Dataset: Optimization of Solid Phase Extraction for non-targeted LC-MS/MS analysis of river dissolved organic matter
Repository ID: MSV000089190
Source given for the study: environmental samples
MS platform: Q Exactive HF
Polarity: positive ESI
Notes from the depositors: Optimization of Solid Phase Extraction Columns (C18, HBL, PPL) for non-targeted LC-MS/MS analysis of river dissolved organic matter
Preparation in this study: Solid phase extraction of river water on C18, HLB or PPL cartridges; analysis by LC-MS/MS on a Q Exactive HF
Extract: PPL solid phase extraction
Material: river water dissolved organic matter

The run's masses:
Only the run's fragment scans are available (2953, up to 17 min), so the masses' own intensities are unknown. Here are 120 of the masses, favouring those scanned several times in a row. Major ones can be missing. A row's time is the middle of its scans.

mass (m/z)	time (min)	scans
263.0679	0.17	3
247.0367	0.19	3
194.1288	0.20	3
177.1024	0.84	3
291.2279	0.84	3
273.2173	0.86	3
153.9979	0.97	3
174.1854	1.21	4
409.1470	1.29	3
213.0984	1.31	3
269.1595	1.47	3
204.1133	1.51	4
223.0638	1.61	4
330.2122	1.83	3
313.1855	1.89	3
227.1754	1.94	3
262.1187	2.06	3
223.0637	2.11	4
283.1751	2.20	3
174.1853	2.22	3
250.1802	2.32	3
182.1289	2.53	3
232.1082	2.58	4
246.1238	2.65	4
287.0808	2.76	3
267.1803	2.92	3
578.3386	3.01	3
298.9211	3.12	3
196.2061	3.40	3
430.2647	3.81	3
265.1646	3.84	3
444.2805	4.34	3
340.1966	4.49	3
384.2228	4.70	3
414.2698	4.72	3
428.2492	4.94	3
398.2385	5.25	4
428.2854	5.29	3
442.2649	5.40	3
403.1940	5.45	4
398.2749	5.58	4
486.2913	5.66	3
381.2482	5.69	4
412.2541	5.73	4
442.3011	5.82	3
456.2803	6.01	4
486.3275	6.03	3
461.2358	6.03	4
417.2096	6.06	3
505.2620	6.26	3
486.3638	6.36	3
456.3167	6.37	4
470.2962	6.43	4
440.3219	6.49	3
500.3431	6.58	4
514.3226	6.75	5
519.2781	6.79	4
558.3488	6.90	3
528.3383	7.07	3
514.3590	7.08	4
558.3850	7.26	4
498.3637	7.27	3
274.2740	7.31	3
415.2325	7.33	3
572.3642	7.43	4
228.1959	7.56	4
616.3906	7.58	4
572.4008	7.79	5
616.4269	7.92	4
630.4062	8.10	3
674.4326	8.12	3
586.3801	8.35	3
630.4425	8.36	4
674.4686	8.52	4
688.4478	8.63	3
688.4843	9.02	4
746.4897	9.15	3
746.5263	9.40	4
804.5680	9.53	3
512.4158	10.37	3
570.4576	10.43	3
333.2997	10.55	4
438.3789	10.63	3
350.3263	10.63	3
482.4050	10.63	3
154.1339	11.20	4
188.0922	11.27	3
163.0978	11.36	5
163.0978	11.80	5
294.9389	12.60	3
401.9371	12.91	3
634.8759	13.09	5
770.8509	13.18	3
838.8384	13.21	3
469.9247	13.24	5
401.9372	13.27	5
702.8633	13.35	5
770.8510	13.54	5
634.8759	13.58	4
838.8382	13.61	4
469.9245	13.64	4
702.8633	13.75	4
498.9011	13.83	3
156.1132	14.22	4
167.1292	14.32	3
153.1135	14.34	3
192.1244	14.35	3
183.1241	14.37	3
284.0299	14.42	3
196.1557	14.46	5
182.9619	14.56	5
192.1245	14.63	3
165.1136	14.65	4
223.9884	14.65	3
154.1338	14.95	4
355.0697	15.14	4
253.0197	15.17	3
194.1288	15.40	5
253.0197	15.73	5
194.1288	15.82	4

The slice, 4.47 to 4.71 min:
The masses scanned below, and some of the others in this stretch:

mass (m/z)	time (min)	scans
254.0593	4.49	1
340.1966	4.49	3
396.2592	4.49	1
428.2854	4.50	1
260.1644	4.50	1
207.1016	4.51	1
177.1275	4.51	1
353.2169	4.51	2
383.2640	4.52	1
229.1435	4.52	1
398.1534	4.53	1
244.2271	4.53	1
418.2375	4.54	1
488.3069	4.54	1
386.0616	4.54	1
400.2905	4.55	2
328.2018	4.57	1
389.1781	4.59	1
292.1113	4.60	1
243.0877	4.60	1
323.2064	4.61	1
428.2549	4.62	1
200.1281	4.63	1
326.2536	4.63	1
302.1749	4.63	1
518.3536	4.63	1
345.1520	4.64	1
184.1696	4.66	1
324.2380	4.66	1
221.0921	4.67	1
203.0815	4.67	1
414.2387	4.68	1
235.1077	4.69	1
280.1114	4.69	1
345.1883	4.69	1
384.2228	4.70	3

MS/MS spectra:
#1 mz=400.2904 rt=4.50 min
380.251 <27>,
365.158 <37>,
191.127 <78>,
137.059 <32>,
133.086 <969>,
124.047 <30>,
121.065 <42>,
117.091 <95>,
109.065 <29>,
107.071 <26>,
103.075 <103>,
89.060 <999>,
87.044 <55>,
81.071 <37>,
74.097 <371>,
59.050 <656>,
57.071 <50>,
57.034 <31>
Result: Ion formula probably C18H42NO8+.
Annotated peaks:
m/z 57.071 C4H9+
m/z 59.050 C3H7O+
m/z 87.044 C4H7O2+
m/z 89.060 C4H9O2+
m/z 103.075 C5H11O2+
m/z 117.091 C6H13O2+
m/z 121.065 C8H9O+
m/z 133.086 C6H13O3+
m/z 191.127 C9H19O4+

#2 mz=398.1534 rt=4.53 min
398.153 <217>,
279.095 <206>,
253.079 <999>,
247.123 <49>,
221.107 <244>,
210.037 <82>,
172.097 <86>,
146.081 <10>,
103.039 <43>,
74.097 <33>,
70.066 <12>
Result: Likely O=C(O)COCCN1CCN(C2=Nc3ccccc3Sc3ccccc32)CC1 (C21H23N3O3S, [M+H]+). Class: Benzothiazepines.
Possible structures for C21H23N3O3S [M+H]+ (probability):
0.75 O=C(O)COCCN1CCN(C2=Nc3ccccc3Sc3ccccc32)CC1
0.25 something else
Annotated peaks:
m/z 103.039 C4H7O3+ from *CCOCC(=O)O
m/z 172.097 C8H14NO3+
m/z 210.037 C13H8NS+ from *C1=Nc2ccccc2Sc2ccccc21
m/z 221.107 C15H13N2+ (C6H11NO3S lost)
m/z 247.123 C17H15N2+ (C4H9NO3S lost)
m/z 253.079 C15H13N2S+ (C6H11NO3 lost)
m/z 279.095 C17H15N2S+ (C4H9NO3 lost)
m/z 398.153 precursor

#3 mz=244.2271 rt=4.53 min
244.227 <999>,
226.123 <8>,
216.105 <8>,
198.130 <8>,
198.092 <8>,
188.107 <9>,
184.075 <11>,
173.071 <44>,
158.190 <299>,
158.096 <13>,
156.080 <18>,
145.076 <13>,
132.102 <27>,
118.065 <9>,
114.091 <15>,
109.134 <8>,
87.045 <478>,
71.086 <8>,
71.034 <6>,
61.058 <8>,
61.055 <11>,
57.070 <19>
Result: Likely 3-carboxypropyl-dimethyl-octylazanium, CCCCCCCC[N+](C)(C)CCCC(=O)O (C14H30NO2, [M]+).
Possible structures for C14H30NO2 [M]+ (probability):
0.76 3-carboxypropyl-dimethyl-octylazanium, CCCCCCCC[N+](C)(C)CCCC(=O)O
0.24 something else
Annotated peaks:
m/z 87.045 C4H7O2+ from *CCCC(=O)O
m/z 132.102 C6H14NO2+ (C8H16 lost)
m/z 158.190 C10H24N+ (C4H6O2 lost)
m/z 244.227 precursor

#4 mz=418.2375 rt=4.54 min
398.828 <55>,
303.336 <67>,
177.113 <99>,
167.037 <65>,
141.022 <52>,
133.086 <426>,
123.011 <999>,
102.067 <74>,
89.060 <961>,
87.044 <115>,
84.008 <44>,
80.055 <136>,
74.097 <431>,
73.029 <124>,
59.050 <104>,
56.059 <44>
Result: By mass alone: 133.086 C6H13O3+, 89.060 C4H9O2+, 87.044 C4H7O2+, 74.097 C4H12N+, 73.029 C3H5O2+, 59.050 C3H7O+. Often a marker: 133.086 (polyethylene glycol unit), 89.060 (polyethylene glycol unit); isomers are possible. Formula candidates: C19H36N3O5S+ 0.50.

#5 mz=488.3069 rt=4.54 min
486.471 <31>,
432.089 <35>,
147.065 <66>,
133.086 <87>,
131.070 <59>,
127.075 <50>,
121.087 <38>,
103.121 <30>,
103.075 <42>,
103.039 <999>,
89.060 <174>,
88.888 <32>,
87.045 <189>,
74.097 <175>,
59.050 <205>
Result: C21H46NO11+; most likely C21H42O11 as [M+NH4]+. No structure assigned. Class: Carboxylic acids and derivatives.
Possible structures for C21H42O11 [M+NH4]+ (probability):
0.15 CC(C)(C)OC(=O)COCCOCCOCCOCCOCCOCCOCCOCO (in silico)
0.04 CCOC(=O)COCCOCCOCCOCCOCCOCCOCCOCCOC
0.81 something else
Annotated peaks:
m/z 59.050 C3H7O+
m/z 87.045 C4H7O2+
m/z 89.060 C4H9O2+
m/z 103.039 C4H7O3+
m/z 103.075 C5H11O2+
m/z 127.075 C7H11O2+
m/z 131.070 C6H11O3+
m/z 133.086 C6H13O3+
m/z 147.065 C6H11O4+

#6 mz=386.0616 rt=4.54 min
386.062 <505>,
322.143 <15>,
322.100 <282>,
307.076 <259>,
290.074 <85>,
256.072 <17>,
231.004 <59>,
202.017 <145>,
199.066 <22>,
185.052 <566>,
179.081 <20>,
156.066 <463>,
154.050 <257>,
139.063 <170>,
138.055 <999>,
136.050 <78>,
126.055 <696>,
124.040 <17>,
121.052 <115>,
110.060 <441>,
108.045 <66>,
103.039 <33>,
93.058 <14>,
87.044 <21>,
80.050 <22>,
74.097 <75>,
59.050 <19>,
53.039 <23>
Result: C15H14F2N3O5S+; most likely C15H13F2N3O5S as [M+H]+. No structure assigned. Class: Benzimidazoles.
Possible structures for C15H13F2N3O5S [M+H]+ (probability):
0.18 COc1c(CS(=O)(=O)c2nc3ccc(OC(F)F)cc3[nH]2)[nH]ccc1=O (in silico)
0.82 something else
Annotated peaks:
m/z 108.045 C6H6NO+
m/z 110.060 C6H8NO+
m/z 121.052 C7H7NO+•
m/z 126.055 C6H8NO2+
m/z 136.050 C6H6N3O+
m/z 138.055 C7H8NO2+
m/z 139.063 C7H9NO2+•
m/z 202.017 C7H8NO4S+ (C8H6F2N2O lost)
m/z 290.074 C14H10F2N3O2+ (CH4O3S lost)
m/z 307.076 C14H11F2N3O3+•
m/z 322.100 C15H14F2N3O3+ (O2S lost)
m/z 386.062 precursor

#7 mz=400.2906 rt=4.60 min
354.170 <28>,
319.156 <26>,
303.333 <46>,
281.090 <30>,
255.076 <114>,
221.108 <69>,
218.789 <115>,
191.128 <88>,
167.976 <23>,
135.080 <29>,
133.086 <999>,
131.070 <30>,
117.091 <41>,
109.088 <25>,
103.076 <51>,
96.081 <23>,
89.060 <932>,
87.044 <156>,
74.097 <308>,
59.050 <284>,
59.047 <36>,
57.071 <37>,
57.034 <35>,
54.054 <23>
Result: Ion formula probably C18H42NO8+.
Annotated peaks:
m/z 59.050 C3H7O+
m/z 87.044 C4H7O2+
m/z 89.060 C4H9O2+
m/z 103.076 C5H11O2+
m/z 117.091 C6H13O2+
m/z 133.086 C6H13O3+
m/z 191.128 C9H19O4+

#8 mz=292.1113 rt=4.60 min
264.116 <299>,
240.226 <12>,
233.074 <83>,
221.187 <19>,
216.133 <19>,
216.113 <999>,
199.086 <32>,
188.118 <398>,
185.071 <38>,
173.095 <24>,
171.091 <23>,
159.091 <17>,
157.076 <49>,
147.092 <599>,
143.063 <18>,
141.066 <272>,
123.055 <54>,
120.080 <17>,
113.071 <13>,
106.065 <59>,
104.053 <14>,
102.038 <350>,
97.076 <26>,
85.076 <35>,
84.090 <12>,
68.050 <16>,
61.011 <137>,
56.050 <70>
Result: C14H18N3O2S+; most likely C14H17N3O2S as [M+H]+. No structure assigned.
Annotated peaks:
m/z 56.050 C3H6N+
m/z 61.011 C2H5S+
m/z 102.038 C4H8NS+ (C10H10N2O2 lost)
m/z 106.065 C7H8N+ (C7H10N2O2S lost)
m/z 123.055 C6H7N2O+ (C8H11NOS lost)
m/z 141.066 C6H9N2O2+ (C8H9NS lost)
m/z 147.092 C9H11N2+ (C5H7NO2S lost)
m/z 157.076 C10H9N2+ (C4H9NO2S lost)
m/z 188.118 C11H14N3+ (C3H4O2S lost)
m/z 216.113 C12H14N3O+ (C2H4OS lost)
m/z 264.116 C13H18N3OS+ (CO lost)

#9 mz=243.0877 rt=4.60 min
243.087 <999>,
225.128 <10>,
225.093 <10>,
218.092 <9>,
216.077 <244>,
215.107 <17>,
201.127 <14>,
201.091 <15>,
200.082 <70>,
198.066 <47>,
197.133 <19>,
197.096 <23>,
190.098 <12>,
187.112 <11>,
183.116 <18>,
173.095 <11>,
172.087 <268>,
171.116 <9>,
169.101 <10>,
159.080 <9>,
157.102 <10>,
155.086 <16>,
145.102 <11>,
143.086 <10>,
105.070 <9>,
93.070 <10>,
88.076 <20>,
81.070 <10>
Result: Tentative: lumichrome (C12H10N4O2, [M+H]+), Cc1cc2nc3nc(O)nc(O)c3nc2cc1C, or a close isomer. Class: Organoheterocyclic compounds > Pteridines and derivatives.
Annotated peaks:
m/z 172.087 C10H10N3+ (C2HNO2 lost)
m/z 198.066 C11H8N3O+ (CH3NO lost)
m/z 200.082 C11H10N3O+ (HNCO lost)
m/z 216.077 C11H10N3O2+ (HCN lost)
m/z 243.087 precursor

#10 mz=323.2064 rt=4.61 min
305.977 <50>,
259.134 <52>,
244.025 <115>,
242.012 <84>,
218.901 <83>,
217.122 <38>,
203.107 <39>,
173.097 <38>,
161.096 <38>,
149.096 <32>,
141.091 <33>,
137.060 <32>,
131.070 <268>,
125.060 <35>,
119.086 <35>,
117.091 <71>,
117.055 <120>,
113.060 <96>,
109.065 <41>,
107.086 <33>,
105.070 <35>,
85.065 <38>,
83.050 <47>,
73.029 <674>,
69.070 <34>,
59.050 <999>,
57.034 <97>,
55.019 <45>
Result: C15H31O7+; most likely C15H30O7 as [M+H]+. No structure assigned.
Annotated peaks:
m/z 55.019 C3H3O+
m/z 57.034 C3H5O+
m/z 59.050 C3H7O+
m/z 73.029 C3H5O2+
m/z 83.050 C5H7O+
m/z 109.065 C7H9O+
m/z 113.060 C6H9O2+
m/z 117.055 C5H9O3+
m/z 117.091 C6H13O2+
m/z 131.070 C6H11O3+ (C9H20O4 lost)

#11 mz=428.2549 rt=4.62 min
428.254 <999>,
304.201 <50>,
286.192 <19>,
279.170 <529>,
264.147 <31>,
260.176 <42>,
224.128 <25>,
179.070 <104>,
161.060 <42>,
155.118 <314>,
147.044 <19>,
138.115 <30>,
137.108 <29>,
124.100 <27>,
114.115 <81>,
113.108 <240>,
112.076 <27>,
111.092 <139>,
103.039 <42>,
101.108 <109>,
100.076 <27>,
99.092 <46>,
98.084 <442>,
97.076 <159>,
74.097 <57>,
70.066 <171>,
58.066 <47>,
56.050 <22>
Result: Putatively Ranolazine (C24H33N3O4, [M+H]+): COc1ccccc1OCC(O)CN1CCN(CC(=O)Nc2c(C)cccc2C)CC1. Belongs to Benzenoids > Phenol ethers.
Annotated peaks:
m/z 56.050 C3H6N+
m/z 58.066 C3H8N+
m/z 70.066 C4H8N+
m/z 97.076 C5H9N2+
m/z 99.092 C5H11N2+
m/z 100.076 C5H10NO+
m/z 101.108 C5H13N2+
m/z 111.092 C6H11N2+
m/z 112.076 C6H10NO+
m/z 113.108 C6H13N2+
m/z 137.108 C8H13N2+
m/z 155.118 C8H15N2O+
m/z 161.060 C10H9O2+
m/z 179.070 C10H11O3+
m/z 224.128 C12H18NO3+
m/z 260.176 C15H22N3O+ from *CN1CCN(CC(=O)Nc2c(C)cccc2C)CC1
m/z 279.170 C15H23N2O3+ from *CN1CCN(CC(O)COc2ccccc2OC)CC1
m/z 286.192 C17H24N3O+ (C7H10O3 lost)
m/z 304.201 C17H26N3O2+ from *CC(O)CN1CCN(CC(=O)Nc2c(C)cccc2C)CC1
m/z 428.254 precursor

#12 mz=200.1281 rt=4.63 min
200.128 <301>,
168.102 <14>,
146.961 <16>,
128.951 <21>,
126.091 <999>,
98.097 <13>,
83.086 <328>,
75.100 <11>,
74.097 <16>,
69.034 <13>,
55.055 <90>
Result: C10H18NO3+; most likely C10H17NO3 as [M+H]+. No structure assigned.
Annotated peaks:
m/z 55.055 C4H7+ (C6H11NO3 lost)
m/z 83.086 C6H11+ (C4H7NO3 lost)
m/z 126.091 C7H12NO+ (C3H6O2 lost)
m/z 200.128 precursor

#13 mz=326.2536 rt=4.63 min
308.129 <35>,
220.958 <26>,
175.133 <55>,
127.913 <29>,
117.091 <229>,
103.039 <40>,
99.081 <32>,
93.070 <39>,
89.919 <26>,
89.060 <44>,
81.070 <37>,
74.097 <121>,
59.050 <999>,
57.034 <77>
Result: [M+NH4]+ of C15H32O6; best candidate, uncertain: PPG (5), CC(O)COC(C)COC(C)COC(C)COC(C)CO. Class: Organooxygen compounds.
Possible structures for C15H32O6 [M+NH4]+ (probability):
0.68 PPG (5), CC(O)COC(C)COC(C)COC(C)COC(C)CO
0.09 OCCCOCCCOCCCOCCCOCCCO
0.03 CC(O)COCC(C)OC(C)COCC(C)OC(C)CO
0.20 something else
Annotated peaks:
m/z 57.034 C3H5O+
m/z 59.050 C3H7O+
m/z 89.060 C4H9O2+
m/z 103.039 C4H7O3+
m/z 117.091 C6H13O2+
m/z 175.133 C9H19O3+

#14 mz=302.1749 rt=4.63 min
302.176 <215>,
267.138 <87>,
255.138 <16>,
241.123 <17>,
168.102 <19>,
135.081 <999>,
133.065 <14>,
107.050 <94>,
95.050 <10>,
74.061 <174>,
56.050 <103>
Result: [M+H]+ of C18H23NO3; best candidate, uncertain: 4-[2-[4-(3-amino-2-hydroxypropoxy)phenyl]propan-2-yl]phenol, CC(C)(c1ccc(O)cc1)c1ccc(OCC(O)CN)cc1. Class: Benzene and substituted derivatives.
Possible structures (probability):
0.61 4-[2-[4-(3-amino-2-hydroxypropoxy)phenyl]propan-2-yl]phenol, CC(C)(c1ccc(O)cc1)c1ccc(OCC(O)CN)cc1 as [M+H]+
0.03 4-[2-[4-(oxiran-2-ylmethoxy)phenyl]propan-2-yl]phenol, CC(C)(c1ccc(O)cc1)c1ccc(OCC2CO2)cc1 as [M+NH4]+
0.36 something else
Annotated peaks:
m/z 56.050 C3H6N+
m/z 74.061 C3H8NO+
m/z 107.050 C7H7O+ (C11H17NO2 lost)
m/z 135.081 C9H11O+ (C9H13NO2 lost)
m/z 267.138 C18H19O2+ (H2O + NH3 lost)
m/z 302.176 precursor

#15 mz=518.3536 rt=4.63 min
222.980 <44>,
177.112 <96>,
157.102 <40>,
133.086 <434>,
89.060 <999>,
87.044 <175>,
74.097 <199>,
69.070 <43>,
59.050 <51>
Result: C23H52NO11+; most likely C23H48O11 as [M+NH4]+. No structure assigned. Class: Organooxygen compounds.
Annotated peaks:
m/z 59.050 C3H7O+
m/z 69.070 C5H9+
m/z 87.044 C4H7O2+
m/z 89.060 C4H9O2+
m/z 133.086 C6H13O3+
m/z 177.112 C8H17O4+

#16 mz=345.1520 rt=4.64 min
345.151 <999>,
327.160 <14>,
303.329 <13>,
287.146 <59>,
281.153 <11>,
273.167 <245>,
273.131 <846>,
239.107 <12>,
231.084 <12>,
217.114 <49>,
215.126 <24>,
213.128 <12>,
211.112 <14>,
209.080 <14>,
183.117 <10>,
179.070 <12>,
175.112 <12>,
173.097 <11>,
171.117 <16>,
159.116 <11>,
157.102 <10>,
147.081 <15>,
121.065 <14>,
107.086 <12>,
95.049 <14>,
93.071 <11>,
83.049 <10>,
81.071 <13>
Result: C14H26NaO8+; most likely C14H26O8 as [M+Na]+. No structure assigned.
Possible structures for C14H26O8 [M+Na]+ (probability):
0.08 C=COCCOCCOCCOCCOCCOCC(=O)O
0.08 O=CCCOCCOCCOCCOCCOCCC(=O)O
0.84 something else
Annotated peaks:
m/z 273.131 C11H22NaO6+ (C3H4O2 lost)
m/z 273.167 C12H26NaO5+ (C2O3 lost)
m/z 287.146 C12H24NaO6+ (C2H2O2 lost)
m/z 345.151 precursor

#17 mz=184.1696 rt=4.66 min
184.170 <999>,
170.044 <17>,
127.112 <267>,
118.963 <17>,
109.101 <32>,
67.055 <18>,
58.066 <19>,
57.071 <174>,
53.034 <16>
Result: The ion is C11H22NO+.
Annotated peaks:
m/z 57.071 C4H9+ (C7H13NO lost)
m/z 58.066 C3H8N+ (C8H14O lost)
m/z 67.055 C5H7+ (C6H15NO lost)
m/z 109.101 C8H13+ (C3H9NO lost)
m/z 127.112 C8H15O+ (C3H7N lost)
m/z 184.170 precursor

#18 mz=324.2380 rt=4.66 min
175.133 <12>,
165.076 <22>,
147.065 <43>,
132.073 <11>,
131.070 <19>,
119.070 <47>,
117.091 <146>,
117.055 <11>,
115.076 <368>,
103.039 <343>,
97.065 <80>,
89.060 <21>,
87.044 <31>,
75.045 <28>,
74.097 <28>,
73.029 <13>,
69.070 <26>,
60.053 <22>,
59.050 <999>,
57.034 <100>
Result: C15H34NO6+; most likely C15H30O6 as [M+NH4]+. No structure assigned.
Annotated peaks:
m/z 57.034 C3H5O+
m/z 59.050 C3H7O+
m/z 97.065 C6H9O+
m/z 103.039 C4H7O3+
m/z 115.076 C6H11O2+
m/z 117.091 C6H13O2+
m/z 119.070 C5H11O3+
m/z 147.065 C6H11O4+

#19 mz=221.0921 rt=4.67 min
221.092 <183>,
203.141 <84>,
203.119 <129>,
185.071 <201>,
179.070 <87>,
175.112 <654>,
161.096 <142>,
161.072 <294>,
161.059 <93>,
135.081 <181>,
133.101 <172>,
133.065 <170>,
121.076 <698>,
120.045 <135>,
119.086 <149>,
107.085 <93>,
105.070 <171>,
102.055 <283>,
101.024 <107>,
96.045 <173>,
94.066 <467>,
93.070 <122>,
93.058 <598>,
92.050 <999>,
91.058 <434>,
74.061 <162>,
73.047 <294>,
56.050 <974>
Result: C11H13N2O3+; most likely C11H12N2O3 as [M+H]+. No structure assigned.
Annotated peaks:
m/z 56.050 C3H6N+ (C8H7NO3 lost)
m/z 74.061 C3H8NO+ (C8H5NO2 lost)
m/z 92.050 C6H6N+ (C5H7NO3 lost)
m/z 93.058 C6H7N+•
m/z 93.070 C7H9+ (C4H4N2O3 lost)
m/z 94.066 C6H8N+ (C5H5NO3 lost)
m/z 96.045 C5H6NO+ (C6H7NO2 lost)
m/z 101.024 C4H5O3+ (C7H8N2 lost)
m/z 102.055 C4H8NO2+ (C7H5NO lost)
m/z 105.070 C8H9+ (C3H4N2O3 lost)
m/z 107.085 C8H11+ (C3H2N2O3 lost)
m/z 119.086 C9H11+ (C2H2N2O3 lost)
m/z 120.045 C7H6NO+ (C4H7NO2 lost)
m/z 121.076 C7H9N2+ (C4H4O3 lost)
m/z 133.065 C9H9O+ (C2H4N2O2 lost)
m/z 133.101 C10H13+ (CN2O3 lost)
m/z 135.081 C9H11O+ (C2H2N2O2 lost)
m/z 161.059 C10H9O2+ (CH4N2O lost)
m/z 179.070 C10H11O3+ (CH2N2 lost)
m/z 185.071 C11H9N2O+ (2 H2O lost)
m/z 221.092 precursor

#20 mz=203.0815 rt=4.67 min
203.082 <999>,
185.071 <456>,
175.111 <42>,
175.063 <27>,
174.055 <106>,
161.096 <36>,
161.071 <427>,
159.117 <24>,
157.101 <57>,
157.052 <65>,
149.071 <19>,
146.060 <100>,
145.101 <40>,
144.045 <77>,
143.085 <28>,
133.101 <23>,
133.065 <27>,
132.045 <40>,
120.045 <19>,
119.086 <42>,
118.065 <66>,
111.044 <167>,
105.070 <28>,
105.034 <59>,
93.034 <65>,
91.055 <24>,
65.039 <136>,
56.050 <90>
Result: Appears at about the same time as scan 19, and together they fit one molecule, C11H12N2O3, as [M+H]+ there and [M+H-H2O]+ here. That would make the ion C11H11N2O2+.
Annotated peaks:
m/z 56.050 C3H6N+ (C8H5NO2 lost)
m/z 65.039 C5H5+ (C6H6N2O2 lost)
m/z 91.055 C7H7+ (C4H4N2O2 lost)
m/z 93.034 C6H5O+ (C5H6N2O lost)
m/z 105.034 C7H5O+ (C4H6N2O lost)
m/z 105.070 C8H9+ (C3H2N2O2 lost)
m/z 111.044 C6H7O2+ (C5H4N2 lost)
m/z 118.065 C8H8N+ (C3H3NO2 lost)
m/z 119.086 C9H11+ (C2N2O2 lost)
m/z 120.045 C7H6NO+ (C4H5NO lost)
m/z 132.045 C8H6NO+ (C3H5NO lost)
m/z 133.065 C9H9O+ (C2H2N2O lost)
m/z 144.045 C9H6NO+ (C2H5NO lost)
m/z 146.060 C9H8NO+ (C2H3NO lost)
m/z 149.071 C8H9N2O+ (C3H2O lost)
m/z 157.052 C10H7NO+•
m/z 161.071 C9H9N2O+ (C2H2O lost)
m/z 174.055 C10H8NO2+ (CH3N lost)
m/z 185.071 C11H9N2O+ (H2O lost)
m/z 203.082 precursor

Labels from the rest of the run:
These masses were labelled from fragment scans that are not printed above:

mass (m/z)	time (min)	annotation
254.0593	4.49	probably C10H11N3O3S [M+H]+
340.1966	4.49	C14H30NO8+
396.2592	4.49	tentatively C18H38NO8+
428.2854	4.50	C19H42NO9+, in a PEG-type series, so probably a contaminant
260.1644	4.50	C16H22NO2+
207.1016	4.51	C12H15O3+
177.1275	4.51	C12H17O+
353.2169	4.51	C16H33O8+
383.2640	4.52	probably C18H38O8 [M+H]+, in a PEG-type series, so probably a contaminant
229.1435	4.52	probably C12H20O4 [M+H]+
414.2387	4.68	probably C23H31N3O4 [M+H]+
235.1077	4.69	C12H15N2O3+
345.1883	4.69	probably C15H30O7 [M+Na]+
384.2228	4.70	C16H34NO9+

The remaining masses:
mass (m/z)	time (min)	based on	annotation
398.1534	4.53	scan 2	likely O=C(O)COCCN1CCN(C2=Nc3ccccc3Sc3ccccc32)CC1, C21H23N3O3S [M+H]+
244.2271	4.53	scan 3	likely 3-carboxypropyl-dimethyl-octylazanium, C14H30NO2 [M]+, usually a lab contaminant
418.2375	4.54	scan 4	not assigned
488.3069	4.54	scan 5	probably C21H42O11 [M+NH4]+, in a PEG-type series, so probably a contaminant
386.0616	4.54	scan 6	probably C15H13F2N3O5S [M+H]+
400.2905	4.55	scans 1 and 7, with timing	probably [M+NH4]+ of the molecule that gives 383.2640 (C18H38O8), in a PEG-type series, so probably a contaminant
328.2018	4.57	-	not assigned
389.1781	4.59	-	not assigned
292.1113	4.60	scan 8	probably C14H17N3O2S [M+H]+
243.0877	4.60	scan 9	tentatively lumichrome or an isomer, C12H10N4O2 [M+H]+
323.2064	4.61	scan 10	probably C15H30O7 [M+H]+
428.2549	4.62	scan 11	putatively Ranolazine, C24H33N3O4 [M+H]+
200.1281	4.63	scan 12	probably C10H17NO3 [M+H]+
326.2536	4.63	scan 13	tentatively PPG (5), C15H32O6 [M+NH4]+, usually a lab contaminant
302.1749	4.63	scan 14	tentatively 4-[2-[4-(3-amino-2-hydroxypropoxy)phenyl]propan-2-yl]phenol, C18H23NO3 [M+H]+, usually a lab contaminant
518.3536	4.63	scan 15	probably C23H48O11 [M+NH4]+
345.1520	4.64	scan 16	probably C14H26O8 [M+Na]+
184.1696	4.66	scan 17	C11H22NO+
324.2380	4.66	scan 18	probably C15H30O6 [M+NH4]+
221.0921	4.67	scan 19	probably C11H12N2O3 [M+H]+
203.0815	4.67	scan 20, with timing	probably [M+H-H2O]+ of the molecule that gives 221.0921 (C11H12N2O3)
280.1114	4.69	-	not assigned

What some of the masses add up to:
- At 4.52 min, 2 masses probably come from one molecule, C18H38O8, in a PEG-type series, so probably a contaminant: 383.2640 [M+H]+ and 400.2905 [M+NH4]+.
- At 4.67 min, 2 masses probably come from one molecule, C11H12N2O3: 221.0921 [M+H]+ and 203.0815 [M+H-H2O]+.